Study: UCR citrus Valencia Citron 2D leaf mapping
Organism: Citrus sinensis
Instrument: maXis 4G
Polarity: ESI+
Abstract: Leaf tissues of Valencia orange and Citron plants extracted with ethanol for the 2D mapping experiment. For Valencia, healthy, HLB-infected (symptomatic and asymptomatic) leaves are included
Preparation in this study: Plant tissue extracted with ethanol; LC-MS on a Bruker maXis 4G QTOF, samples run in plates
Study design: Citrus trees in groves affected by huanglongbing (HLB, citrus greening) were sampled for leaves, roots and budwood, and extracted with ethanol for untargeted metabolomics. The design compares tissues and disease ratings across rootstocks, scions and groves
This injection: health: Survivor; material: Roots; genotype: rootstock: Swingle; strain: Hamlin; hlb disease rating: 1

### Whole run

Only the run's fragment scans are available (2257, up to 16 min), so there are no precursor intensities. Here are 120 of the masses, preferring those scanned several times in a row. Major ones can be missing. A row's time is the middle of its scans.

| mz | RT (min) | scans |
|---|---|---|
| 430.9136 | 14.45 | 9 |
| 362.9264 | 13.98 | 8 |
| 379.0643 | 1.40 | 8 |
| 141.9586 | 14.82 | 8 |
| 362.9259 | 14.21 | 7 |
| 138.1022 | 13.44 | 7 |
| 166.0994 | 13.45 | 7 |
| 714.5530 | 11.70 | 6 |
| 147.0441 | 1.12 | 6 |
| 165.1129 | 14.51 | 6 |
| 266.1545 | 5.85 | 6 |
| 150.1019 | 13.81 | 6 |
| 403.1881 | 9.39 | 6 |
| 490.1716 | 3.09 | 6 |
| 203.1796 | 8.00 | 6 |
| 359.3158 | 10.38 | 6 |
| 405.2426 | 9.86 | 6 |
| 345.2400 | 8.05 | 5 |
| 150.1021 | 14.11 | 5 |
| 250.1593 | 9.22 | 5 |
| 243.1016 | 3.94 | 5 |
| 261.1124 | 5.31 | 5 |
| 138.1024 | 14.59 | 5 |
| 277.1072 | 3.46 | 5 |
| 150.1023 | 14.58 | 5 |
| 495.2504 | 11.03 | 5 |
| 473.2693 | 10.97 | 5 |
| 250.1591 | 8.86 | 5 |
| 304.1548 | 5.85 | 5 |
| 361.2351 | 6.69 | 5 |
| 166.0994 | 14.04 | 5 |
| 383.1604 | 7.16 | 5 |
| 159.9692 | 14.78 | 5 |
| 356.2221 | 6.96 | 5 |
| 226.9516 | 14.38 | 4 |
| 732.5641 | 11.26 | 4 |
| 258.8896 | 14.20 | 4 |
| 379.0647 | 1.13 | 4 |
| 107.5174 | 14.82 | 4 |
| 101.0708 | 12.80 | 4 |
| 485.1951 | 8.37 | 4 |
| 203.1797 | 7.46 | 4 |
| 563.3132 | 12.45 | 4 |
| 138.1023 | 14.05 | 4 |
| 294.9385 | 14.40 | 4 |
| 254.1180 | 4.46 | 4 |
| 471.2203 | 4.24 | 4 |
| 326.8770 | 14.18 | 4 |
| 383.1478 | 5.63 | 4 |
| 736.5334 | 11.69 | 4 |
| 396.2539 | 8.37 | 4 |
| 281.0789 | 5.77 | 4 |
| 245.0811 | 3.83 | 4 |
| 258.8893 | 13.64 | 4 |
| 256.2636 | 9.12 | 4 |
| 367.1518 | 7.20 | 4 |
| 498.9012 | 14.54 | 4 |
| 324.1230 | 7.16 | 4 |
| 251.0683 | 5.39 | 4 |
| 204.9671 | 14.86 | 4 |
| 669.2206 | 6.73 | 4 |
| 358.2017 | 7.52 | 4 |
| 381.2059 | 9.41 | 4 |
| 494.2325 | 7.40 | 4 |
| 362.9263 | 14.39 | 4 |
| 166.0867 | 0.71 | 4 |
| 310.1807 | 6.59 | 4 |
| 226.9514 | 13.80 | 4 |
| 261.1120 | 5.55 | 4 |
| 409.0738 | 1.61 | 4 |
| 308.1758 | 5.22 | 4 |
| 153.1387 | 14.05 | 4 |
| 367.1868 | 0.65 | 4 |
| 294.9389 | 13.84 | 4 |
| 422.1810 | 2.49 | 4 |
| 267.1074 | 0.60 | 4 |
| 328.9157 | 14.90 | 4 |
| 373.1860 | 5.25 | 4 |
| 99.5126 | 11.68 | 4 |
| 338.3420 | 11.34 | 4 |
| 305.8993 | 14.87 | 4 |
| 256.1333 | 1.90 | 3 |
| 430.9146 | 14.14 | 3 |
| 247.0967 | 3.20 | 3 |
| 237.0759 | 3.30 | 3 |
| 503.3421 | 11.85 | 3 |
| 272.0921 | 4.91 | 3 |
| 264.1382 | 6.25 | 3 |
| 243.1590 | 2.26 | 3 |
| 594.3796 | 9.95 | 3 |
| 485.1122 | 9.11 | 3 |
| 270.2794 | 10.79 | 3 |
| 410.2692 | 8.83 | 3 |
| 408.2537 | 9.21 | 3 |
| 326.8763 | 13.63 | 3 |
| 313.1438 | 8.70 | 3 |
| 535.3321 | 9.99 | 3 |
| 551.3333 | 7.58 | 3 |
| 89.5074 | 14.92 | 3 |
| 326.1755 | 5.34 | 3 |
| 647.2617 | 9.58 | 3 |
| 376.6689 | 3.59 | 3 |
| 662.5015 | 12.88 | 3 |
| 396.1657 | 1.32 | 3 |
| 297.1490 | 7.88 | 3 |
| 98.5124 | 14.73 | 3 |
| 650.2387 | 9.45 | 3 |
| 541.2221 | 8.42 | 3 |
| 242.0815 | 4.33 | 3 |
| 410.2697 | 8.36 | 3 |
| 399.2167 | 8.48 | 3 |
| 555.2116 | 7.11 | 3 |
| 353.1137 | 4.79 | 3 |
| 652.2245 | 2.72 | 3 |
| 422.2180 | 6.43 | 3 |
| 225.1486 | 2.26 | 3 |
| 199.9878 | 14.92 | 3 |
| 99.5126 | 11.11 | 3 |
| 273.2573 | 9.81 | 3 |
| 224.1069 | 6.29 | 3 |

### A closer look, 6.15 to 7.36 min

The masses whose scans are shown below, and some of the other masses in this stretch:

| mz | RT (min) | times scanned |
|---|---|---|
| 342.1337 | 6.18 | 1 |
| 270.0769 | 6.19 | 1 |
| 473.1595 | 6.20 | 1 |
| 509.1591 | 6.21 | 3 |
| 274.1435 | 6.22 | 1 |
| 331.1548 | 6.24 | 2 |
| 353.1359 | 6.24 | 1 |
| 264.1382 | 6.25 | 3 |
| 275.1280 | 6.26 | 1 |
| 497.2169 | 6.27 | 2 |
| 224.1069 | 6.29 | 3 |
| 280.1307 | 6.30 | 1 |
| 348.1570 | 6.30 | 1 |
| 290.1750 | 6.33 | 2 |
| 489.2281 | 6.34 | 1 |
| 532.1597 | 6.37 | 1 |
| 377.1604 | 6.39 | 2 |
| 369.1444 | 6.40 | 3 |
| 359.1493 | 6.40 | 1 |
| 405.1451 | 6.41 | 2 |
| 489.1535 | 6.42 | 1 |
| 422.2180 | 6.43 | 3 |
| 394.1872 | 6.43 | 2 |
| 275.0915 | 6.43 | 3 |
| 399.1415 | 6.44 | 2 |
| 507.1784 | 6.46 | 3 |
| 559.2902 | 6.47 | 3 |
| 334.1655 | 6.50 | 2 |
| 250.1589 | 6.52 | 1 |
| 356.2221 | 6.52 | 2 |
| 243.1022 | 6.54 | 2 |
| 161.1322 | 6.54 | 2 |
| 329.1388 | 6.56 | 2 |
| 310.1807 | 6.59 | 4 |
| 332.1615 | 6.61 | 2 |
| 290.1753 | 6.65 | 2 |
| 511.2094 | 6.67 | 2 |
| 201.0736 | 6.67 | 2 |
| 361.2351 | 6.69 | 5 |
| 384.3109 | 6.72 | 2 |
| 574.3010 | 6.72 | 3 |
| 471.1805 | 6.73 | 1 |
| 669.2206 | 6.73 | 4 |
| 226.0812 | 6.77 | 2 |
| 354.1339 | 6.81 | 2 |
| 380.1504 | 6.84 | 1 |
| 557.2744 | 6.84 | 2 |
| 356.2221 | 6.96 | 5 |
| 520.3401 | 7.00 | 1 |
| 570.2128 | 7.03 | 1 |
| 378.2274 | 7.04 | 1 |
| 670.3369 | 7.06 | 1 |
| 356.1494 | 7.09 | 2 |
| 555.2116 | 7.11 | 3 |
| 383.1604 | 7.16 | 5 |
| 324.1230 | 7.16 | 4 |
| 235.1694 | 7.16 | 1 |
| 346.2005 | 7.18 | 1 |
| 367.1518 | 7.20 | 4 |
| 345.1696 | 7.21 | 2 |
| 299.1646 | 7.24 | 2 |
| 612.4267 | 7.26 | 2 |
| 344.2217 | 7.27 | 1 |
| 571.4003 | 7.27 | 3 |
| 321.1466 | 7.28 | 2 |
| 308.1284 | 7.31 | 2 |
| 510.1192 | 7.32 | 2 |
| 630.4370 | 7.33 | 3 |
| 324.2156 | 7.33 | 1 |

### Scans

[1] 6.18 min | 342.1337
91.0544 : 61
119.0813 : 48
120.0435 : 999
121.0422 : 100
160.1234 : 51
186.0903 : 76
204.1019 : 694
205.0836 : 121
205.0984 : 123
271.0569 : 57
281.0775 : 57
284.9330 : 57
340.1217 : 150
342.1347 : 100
Tentative composition C19H20NO5+. (p = 0.63).
Fragment ions:
  91.0544: C7H7+
  120.0435: C7H6NO+
  186.0903: C12H12NO+ (C7H8O4 lost)
  204.1019: C12H14NO2+ (C7H6O3 lost)
  342.1347: C19H20NO5+ (precursor)

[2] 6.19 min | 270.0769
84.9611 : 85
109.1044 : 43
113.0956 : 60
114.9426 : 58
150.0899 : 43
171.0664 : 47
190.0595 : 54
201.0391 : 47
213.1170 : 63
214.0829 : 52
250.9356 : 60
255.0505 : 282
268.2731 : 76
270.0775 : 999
Tentative composition C15H12NO4+. A better scan would help confirm this.

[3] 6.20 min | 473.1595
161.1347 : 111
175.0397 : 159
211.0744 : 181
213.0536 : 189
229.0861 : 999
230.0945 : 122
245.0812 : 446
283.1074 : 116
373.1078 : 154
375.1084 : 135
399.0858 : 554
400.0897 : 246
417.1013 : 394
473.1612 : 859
Tentative composition C28H25O7+. (p = 0.60).
Candidates for C28H24O7 [M+H]+, with the chance of each:
  O=C(OCC12C=CC(O)C(OC(=O)c3ccccc3)C1Cc1cc(O)ccc1O2)c1ccccc1: 0.14
  O=C(OCC12C=CC(OC(=O)c3ccccc3)C(O)C1Cc1cc(O)ccc1O2)c1ccccc1: 0.05
  CC1(C)C=Cc2c(cc(C3c4c(ccc5ccc(=O)oc45)OC(C)(C)C3O)c3ccc(=O)oc23)O1: 0.04
  something else: 0.77
Fragment ions:
  175.0397: C10H7O3+
  211.0744: C14H11O2+
  213.0536: C13H9O3+
  229.0861: C14H13O3+
  245.0812: C14H13O4+
  373.1078: C23H17O5+ (C5H8O2 lost)
  399.0858: C24H15O6+ (C4H10O lost)
  473.1612: C28H25O7+ (precursor)

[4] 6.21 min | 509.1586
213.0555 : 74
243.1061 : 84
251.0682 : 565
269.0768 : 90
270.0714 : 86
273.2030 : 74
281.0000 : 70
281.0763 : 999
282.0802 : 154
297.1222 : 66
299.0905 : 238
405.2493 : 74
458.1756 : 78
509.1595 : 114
Likely formula C29H26O7 ([M+Na]+, ion C29H26NaO7+). A better scan would help confirm this. (p = 0.86).
Fragment ions:
  213.0555: C13H9O3+
  269.0768: C14H14NaO4+
  281.0763: C15H14NaO4+
  509.1595: C29H26NaO7+ (precursor)

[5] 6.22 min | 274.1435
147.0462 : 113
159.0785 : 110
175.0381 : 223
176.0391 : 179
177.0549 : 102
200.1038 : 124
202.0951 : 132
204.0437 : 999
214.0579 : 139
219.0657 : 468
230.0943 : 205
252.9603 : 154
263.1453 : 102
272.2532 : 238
Tentative composition C16H20NO3+. A better scan would help confirm this. Some main peaks are unassigned, so the spectrum may be mixed.

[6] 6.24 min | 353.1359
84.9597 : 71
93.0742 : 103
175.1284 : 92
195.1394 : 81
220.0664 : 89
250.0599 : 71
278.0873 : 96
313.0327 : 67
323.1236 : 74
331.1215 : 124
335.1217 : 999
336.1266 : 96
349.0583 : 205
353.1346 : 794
Ion formula C19H22NaO5+; adduct and structure open. This ion alone may not settle the call.

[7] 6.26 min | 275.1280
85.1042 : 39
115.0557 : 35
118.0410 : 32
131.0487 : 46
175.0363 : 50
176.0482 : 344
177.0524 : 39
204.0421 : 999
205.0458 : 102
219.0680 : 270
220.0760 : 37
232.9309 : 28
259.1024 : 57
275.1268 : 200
Likely formula C16H18O4 ([M+H]+, ion C16H19O4+). A better scan would help confirm this. (p = 0.77).
Candidates for C16H18O4 [M+H]+, with the chance of each:
  O-Methylcedrelopsin, COc1cc2ccc(=O)oc2c(CC=C(C)C)c1OC: 0.13
  Coumurrayin, COc1cc(OC)c2ccc(=O)oc2c1CC=C(C)C: 0.12
  something else: 0.75
Fragment ions:
  131.0487: C9H7O+ (C7H12O3 lost)
  275.1268: C16H19O4+ (precursor)

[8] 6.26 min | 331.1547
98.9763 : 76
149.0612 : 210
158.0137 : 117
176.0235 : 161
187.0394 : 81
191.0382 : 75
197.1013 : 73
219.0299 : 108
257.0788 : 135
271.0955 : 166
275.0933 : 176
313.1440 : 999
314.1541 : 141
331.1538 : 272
Likely formula C19H22O5 ([M+H]+, ion C19H23O5+). (p = 0.74).
Fragment ions:
  149.0612: C9H9O2+ (C10H14O3 lost)
  187.0394: C11H7O3+ (C8H16O2 lost)
  219.0299: C11H7O5+ (C8H16 lost)
  257.0788: C15H13O4+ (C4H10O lost)
  271.0955: C16H15O4+ (C3H8O lost)
  275.0933: C15H15O5+ (C4H8 lost)
  313.1440: C19H21O4+ (H2O lost)
  331.1538: C19H23O5+ (precursor)

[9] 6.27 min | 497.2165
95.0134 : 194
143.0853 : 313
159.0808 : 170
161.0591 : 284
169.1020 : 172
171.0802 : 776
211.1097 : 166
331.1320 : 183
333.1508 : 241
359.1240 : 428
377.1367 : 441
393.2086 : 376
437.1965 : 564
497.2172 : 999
Tentative composition C28H33O8+. (p = 0.87).
Fragment ions:
  95.0134: C5H3O2+
  143.0853: C11H11+
  159.0808: C11H11O+
  161.0591: C10H9O2+
  169.1020: C13H13+
  171.0802: C12H11O+
  331.1320: C22H19O3+ (C6H14O5 lost)
  333.1508: C22H21O3+ (C6H12O5 lost)
  377.1367: C23H21O5+ (C5H12O3 lost)
  393.2086: C25H29O4+ (C3H4O4 lost)
  437.1965: C26H29O6+ (C2H4O2 lost)
  497.2172: C28H33O8+ (precursor)

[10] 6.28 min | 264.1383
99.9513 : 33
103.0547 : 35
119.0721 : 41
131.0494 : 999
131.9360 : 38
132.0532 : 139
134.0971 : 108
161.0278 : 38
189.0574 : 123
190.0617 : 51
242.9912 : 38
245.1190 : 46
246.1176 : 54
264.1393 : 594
Tentative composition C18H18NO+. (p = 0.68).
Candidates, with the chance of each:
  N-methyl-3-phenyl-N-[(Z)-2-phenylethenyl]prop-2-enamide, CN(C=Cc1ccccc1)C(=O)C=Cc1ccccc1 as [M+H]+: 0.30
  O=C(C=Cc1ccccc1)NC1(c2ccccc2)CC1 as [M+H]+ (in silico): 0.06
  N-(2-hydroxy-2-phenylethyl)-N-methyl-3-phenylprop-2-enamide, CN(CC(O)c1ccccc1)C(=O)C=Cc1ccccc1 as [M+H-H2O]+: 0.03
  something else: 0.61
Fragment ions:
  131.0494: C9H7O+ (C9H11N lost)
  134.0971: C9H12N+ (C9H6O lost)
  264.1393: C18H18NO+ (precursor)

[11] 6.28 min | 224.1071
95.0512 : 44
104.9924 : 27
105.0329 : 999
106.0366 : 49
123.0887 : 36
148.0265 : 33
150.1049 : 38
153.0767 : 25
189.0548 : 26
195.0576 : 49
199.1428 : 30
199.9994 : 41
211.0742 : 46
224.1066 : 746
Ion formula C15H14NO+; adduct and structure open. A better scan would help confirm this. (p = 0.98).
Fragment ions:
  105.0329: C7H5O+ (C8H9N lost)
  224.1066: C15H14NO+ (precursor)

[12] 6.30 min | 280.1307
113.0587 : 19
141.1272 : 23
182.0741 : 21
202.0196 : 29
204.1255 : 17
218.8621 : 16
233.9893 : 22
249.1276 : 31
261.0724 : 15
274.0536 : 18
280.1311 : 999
Ion formula C16H19NNaO2+; adduct and structure open. This ion alone may not settle the call.

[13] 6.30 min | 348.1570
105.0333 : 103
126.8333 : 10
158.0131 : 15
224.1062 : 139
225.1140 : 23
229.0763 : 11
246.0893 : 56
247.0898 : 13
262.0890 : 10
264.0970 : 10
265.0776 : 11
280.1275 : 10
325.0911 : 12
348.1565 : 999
Likely formula C20H23NO3 ([M+Na]+, ion C20H23NNaO3+). A better scan would help confirm this. (p = 0.87).
Fragment ions:
  105.0333: C7H5O+
  348.1565: C20H23NNaO3+ (precursor)

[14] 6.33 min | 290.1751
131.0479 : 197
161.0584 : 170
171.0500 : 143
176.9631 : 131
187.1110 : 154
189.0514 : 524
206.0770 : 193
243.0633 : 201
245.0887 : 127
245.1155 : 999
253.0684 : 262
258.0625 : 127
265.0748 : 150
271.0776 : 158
Tentative composition C17H24NO3+. Some main peaks are unassigned, so the spectrum may be mixed.

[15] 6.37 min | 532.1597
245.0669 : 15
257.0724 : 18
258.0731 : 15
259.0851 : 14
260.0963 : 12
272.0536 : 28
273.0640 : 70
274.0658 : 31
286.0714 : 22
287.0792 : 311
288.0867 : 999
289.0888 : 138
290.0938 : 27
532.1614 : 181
Tentative composition C29H26NO9+. (p = 0.81).
Fragment ions:
  288.0867: C15H14NO5+
  532.1614: C29H26NO9+ (precursor)

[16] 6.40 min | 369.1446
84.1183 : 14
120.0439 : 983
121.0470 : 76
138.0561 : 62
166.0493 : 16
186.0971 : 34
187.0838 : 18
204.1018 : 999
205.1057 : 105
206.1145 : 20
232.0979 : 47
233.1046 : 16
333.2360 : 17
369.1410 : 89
Likely formula C20H20N2O5 ([M+H]+, ion C20H21N2O5+). (p = 0.77).
Fragment ions:
  120.0439: C7H6NO+
  138.0561: C7H8NO2+
  204.1018: C12H14NO2+ (C8H7NO3 lost)
  232.0979: C13H14NO3+ (C7H7NO2 lost)
  369.1410: C20H21N2O5+ (precursor)

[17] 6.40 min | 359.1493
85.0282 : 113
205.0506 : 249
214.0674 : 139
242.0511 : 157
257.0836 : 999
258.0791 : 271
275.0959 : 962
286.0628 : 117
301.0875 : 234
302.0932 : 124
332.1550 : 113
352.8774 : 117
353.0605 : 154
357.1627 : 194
Tentative composition C20H23O6+. Some main peaks are unassigned, so the spectrum may be mixed.

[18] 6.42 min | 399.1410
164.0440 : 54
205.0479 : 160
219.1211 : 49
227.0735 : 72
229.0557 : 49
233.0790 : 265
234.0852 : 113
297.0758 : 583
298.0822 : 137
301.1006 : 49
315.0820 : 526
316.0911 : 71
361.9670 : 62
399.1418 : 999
Tentative composition C20H24NaO7+. (p = 0.67).
Candidates for C20H24O7 [M+Na]+, with the chance of each:
  Lobatin b, C=C1C(=O)OC2C=C(C)C3=CC(=O)C(C)(O3)C(O)C(OC(=O)CC(C)C)C12: 0.07
  Budlein A isolvalerate, C=C1C(=O)OC2C=C(CO)C3=CC(=O)C(C)(CC(OC(=O)CC(C)C)C12)O3: 0.04
  something else: 0.89
Fragment ions:
  219.1211: C10H19O5+ (C10H5NaO2 lost)
  315.0820: C15H16NaO6+ (C5H8O lost)
  399.1418: C20H24NaO7+ (precursor)

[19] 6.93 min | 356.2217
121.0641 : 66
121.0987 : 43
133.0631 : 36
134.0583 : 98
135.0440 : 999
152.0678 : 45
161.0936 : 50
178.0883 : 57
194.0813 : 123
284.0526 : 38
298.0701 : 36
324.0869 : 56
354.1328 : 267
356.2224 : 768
Ion formula C22H30NO3+; adduct and structure open. (p = 0.93).
Fragment ions:
  121.0641: C8H9O+
  135.0440: C8H7O2+
  194.0813: C10H12NO3+ (C12H18 lost)
  356.2224: C22H30NO3+ (precursor)

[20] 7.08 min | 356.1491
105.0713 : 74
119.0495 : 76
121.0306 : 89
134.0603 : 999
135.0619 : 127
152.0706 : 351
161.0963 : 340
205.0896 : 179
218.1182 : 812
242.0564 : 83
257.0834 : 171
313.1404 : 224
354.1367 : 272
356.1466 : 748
Likely formula C20H21NO5 ([M+H]+, ion C20H22NO5+). (p = 0.90).
Fragment ions:
  105.0713: C8H9+
  119.0495: C8H7O+
  134.0603: C8H8NO+
  152.0706: C8H10NO2+
  161.0963: C11H13O+ (C9H9NO4 lost)
  218.1182: C13H16NO2+ (C7H6O3 lost)
  356.1466: C20H22NO5+ (precursor)

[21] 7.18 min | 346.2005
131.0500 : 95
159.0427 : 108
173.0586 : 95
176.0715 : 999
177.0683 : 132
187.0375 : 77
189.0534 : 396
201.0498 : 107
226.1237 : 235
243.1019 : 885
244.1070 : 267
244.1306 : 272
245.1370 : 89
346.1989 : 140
Ion formula C20H28NO4+; adduct and structure open. (p = 1.00).
Fragment ions:
  131.0500: C9H7O+
  159.0427: C10H7O2+ (C10H21NO2 lost)
  173.0586: C11H9O2+ (C9H19NO2 lost)
  176.0715: C10H10NO2+ (C10H18O2 lost)
  187.0375: C11H7O3+ (C9H21NO lost)
  189.0534: C11H9O3+ (C9H19NO lost)
  226.1237: C15H16NO+ (C5H12O3 lost)
  243.1019: C15H15O3+ (C5H13NO lost)
  346.1989: C20H28NO4+ (precursor)

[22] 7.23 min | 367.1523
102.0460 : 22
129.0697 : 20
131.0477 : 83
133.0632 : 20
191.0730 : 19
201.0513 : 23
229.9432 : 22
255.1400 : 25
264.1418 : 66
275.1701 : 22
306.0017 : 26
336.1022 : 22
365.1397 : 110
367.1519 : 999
Ion formula C20H24NaO5+; adduct and structure open. This ion alone may not settle the call.

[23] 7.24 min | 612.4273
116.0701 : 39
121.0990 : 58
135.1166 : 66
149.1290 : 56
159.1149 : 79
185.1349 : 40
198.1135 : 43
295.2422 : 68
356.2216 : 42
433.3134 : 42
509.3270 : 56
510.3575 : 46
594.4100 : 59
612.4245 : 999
Tentative composition C37H58NO6+. A better scan would help confirm this. (p = 0.81).
Fragment ions:
  116.0701: C5H10NO2+
  135.1166: C10H15+
  198.1135: C10H16NO3+
  295.2422: C22H31+
  356.2216: C22H30NO3+
  433.3134: C30H41O2+ (C7H17NO4 lost)
  509.3270: C32H45O5+ (C5H13NO lost)
  510.3575: C32H48NO4+ (C5H10O2 lost)
  612.4245: C37H58NO6+ (precursor)

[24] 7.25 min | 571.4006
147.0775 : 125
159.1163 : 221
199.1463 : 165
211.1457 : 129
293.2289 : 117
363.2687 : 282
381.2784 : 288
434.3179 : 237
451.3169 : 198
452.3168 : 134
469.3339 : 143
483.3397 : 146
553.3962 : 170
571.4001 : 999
Tentative composition C35H55O6+. (p = 0.60).
Fragment ions:
  159.1163: C12H15+
  293.2289: C22H29+
  363.2687: C26H35O+
  381.2784: C26H37O2+ (C9H18O4 lost)
  451.3169: C30H43O3+ (C5H12O3 lost)
  469.3339: C30H45O4+ (C5H10O2 lost)
  571.4001: C35H55O6+ (precursor)

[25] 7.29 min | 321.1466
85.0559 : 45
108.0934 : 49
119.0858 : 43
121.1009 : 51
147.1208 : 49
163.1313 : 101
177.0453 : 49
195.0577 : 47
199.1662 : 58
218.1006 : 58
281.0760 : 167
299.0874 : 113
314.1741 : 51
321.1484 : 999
Tentative composition C19H22NaO3+. This ion alone may not settle the call.

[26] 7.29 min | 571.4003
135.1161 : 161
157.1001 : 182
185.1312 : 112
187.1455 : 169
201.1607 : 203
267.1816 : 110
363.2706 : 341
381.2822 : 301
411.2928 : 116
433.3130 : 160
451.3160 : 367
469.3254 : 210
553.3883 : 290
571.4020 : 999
Ion formula C35H55O6+; adduct and structure open. (p = 0.99).
Fragment ions:
  135.1161: C10H15+
  157.1001: C12H13+
  185.1312: C14H17+
  267.1816: C12H27O6+
  363.2706: C26H35O+
  381.2822: C26H37O2+ (C9H18O4 lost)
  411.2928: C27H39O3+ (C8H16O3 lost)
  553.3883: C35H53O5+ (H2O lost)
  571.4020: C35H55O6+ (precursor)

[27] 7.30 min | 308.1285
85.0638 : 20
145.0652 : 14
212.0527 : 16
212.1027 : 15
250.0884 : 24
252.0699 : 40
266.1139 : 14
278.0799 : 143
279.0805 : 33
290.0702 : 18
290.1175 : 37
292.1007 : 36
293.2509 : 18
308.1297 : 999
Tentative composition C19H18NO3+. (p = 0.69).
Candidates for C19H17NO3 [M+H]+, with the chance of each:
  Noracronycine, Cn1c2ccccc2c(=O)c2c(O)cc3c(c21)C=CC(C)(C)O3: 0.24
  something else: 0.76
Fragment ions:
  85.0638: C5H9O+
  145.0652: C10H9O+ (C9H9NO2 lost)
  250.0884: C16H12NO2+ (C3H6O lost)
  278.0799: C17H12NO3+ (C2H6 lost)
  290.1175: C19H16NO2+ (H2O lost)
  308.1297: C19H18NO3+ (precursor)

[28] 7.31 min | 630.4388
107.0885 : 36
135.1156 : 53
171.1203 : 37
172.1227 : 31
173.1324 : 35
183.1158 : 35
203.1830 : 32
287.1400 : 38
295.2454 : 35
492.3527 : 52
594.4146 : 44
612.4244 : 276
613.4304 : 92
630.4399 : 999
Tentative composition C37H60NO7+. This ion alone may not settle the call. (p = 0.57).
Fragment ions:
  135.1156: C10H15+
  173.1324: C13H17+
  183.1158: C14H15+
  594.4146: C37H56NO5+ (2 H2O lost)
  612.4244: C37H58NO6+ (H2O lost)
  630.4399: C37H60NO7+ (precursor)

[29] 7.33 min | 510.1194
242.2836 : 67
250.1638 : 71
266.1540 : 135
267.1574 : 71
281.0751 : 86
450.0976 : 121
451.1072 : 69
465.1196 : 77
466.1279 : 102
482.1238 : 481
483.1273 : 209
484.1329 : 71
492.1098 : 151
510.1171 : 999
Precursor loses H2O to 492.1098, CO to 482.1238, CO2 to 466.1279, C2H4O2 to 450.0976.

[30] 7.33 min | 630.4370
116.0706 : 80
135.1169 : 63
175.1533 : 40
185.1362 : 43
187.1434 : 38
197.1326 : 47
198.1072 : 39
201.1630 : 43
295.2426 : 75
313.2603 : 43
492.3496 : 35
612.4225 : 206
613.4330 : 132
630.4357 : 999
Fragments with one fitting formula: 135.1169 C10H15+, 116.0706 C5H10NO2+. Formula candidates: C32H65NNaO7S+, score 0.26.

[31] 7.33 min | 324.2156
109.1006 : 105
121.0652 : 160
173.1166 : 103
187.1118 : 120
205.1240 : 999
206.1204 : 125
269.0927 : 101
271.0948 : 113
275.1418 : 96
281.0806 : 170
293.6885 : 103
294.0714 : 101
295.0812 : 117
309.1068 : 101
Tentative composition C18H30NO4+. (p = 0.60).
Fragment ions:
  109.1006: C8H13+
  121.0652: C8H9O+
  173.1166: C9H17O3+ (C9H13NO lost)
  205.1240: C13H17O2+ (C5H13NO2 lost)

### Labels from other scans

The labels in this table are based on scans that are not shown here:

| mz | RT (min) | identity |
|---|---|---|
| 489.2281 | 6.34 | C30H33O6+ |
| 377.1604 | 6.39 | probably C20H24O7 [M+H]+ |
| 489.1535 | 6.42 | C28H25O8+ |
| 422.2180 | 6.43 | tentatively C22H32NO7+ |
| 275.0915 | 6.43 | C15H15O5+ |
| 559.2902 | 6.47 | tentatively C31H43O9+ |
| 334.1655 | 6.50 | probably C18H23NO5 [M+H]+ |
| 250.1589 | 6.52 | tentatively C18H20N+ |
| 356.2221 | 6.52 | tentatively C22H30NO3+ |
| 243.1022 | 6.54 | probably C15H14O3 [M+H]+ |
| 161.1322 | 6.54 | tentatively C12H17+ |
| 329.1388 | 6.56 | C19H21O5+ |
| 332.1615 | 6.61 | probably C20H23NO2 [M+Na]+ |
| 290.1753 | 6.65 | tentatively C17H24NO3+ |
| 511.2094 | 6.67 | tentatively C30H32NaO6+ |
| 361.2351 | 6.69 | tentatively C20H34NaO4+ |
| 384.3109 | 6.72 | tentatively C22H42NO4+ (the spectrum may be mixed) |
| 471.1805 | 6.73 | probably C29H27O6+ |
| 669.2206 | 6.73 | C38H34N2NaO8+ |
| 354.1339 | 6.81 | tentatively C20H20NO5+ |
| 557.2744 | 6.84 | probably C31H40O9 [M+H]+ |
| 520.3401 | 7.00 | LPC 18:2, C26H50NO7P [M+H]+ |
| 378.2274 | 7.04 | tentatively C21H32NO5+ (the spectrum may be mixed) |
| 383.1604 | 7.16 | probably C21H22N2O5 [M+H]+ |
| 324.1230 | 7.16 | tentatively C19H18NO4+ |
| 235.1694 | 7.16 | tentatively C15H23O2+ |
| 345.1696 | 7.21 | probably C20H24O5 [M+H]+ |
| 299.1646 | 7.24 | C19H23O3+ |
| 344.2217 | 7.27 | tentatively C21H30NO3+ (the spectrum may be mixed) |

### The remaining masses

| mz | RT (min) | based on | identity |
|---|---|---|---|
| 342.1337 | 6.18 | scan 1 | tentatively C19H20NO5+ |
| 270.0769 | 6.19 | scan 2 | tentatively C15H12NO4+ |
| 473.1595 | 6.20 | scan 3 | tentatively C28H25O7+ |
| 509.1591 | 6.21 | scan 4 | probably C29H26O7 [M+Na]+ |
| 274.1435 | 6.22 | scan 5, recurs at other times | tentatively C16H20NO3+ (the spectrum may be mixed) (perhaps background, or a peak's tail) |
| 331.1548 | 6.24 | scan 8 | probably C19H22O5 [M+H]+ |
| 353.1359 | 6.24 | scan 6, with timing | probably [M+Na]+ of the molecule that gives 331.1548 (C19H22O5) |
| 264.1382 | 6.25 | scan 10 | tentatively C18H18NO+ |
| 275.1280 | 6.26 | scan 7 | probably C16H18O4 [M+H]+ |
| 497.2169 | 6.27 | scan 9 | tentatively C28H33O8+ |
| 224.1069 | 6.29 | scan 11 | probably C15H14NO+ |
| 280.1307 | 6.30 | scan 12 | probably C16H19NNaO2+ |
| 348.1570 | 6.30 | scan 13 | probably C20H23NO3 [M+Na]+ |
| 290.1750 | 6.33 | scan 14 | tentatively C17H24NO3+ (the spectrum may be mixed) |
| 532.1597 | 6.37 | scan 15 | tentatively C29H26NO9+ |
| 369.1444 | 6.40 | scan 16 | probably C20H20N2O5 [M+H]+ |
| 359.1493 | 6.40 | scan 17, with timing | probably [M+H-H2O]+ of the molecule that gives 377.1604 (C20H24O7) |
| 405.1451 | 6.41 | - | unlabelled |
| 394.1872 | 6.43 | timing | probably [M+NH4]+ of the molecule that gives 377.1604 (C20H24O7) |
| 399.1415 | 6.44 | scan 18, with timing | probably [M+Na]+ of the molecule that gives 377.1604 (C20H24O7) |
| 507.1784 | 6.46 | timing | probably [2M+Na]+ of the molecule that gives 243.1022 (C15H14O3) |
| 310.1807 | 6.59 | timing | probably [M+H]+ of the molecule that gives 332.1615 (C20H23NO2) |
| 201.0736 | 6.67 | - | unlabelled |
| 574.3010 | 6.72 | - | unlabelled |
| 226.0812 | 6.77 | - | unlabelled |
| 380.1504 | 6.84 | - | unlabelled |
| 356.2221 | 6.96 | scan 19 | C22H30NO3+ |
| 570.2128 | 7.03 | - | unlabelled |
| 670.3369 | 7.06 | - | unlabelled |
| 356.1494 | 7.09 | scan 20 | probably C20H21NO5 [M+H]+ |
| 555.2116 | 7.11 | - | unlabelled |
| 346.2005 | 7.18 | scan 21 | C20H28NO4+ |
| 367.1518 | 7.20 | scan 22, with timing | probably [M+Na]+ of the molecule that gives 345.1696 (C20H24O5) |
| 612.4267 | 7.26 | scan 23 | tentatively C37H58NO6+ |
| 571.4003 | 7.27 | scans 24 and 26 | tentatively C35H55O6+ |
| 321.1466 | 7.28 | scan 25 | tentatively C19H22NaO3+ |
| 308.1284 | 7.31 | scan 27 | tentatively C19H18NO3+ |
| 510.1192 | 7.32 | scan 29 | unlabelled |
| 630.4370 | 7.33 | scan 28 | tentatively C37H60NO7+ |
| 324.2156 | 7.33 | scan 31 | tentatively C18H30NO4+ |

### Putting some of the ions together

- At 6.24 min, 2 masses probably come from one molecule, C19H22O5: 331.1548 [M+H]+ and 353.1359 [M+Na]+.
- At 6.39 min, 4 masses probably come from one molecule, C20H24O7: 377.1604 [M+H]+, 399.1415 [M+Na]+, 394.1872 [M+NH4]+ and 359.1493 [M+H-H2O]+.
- At 6.54 min, 2 masses probably come from one molecule, C15H14O3: 243.1022 [M+H]+ and 507.1784 [2M+Na]+.
- At 6.61 min, 2 masses probably come from one molecule, C20H23NO2: 332.1615 [M+Na]+ and 310.1807 [M+H]+.
- At 7.21 min, 2 masses probably come from one molecule, C20H24O5: 345.1696 [M+H]+ and 367.1518 [M+Na]+.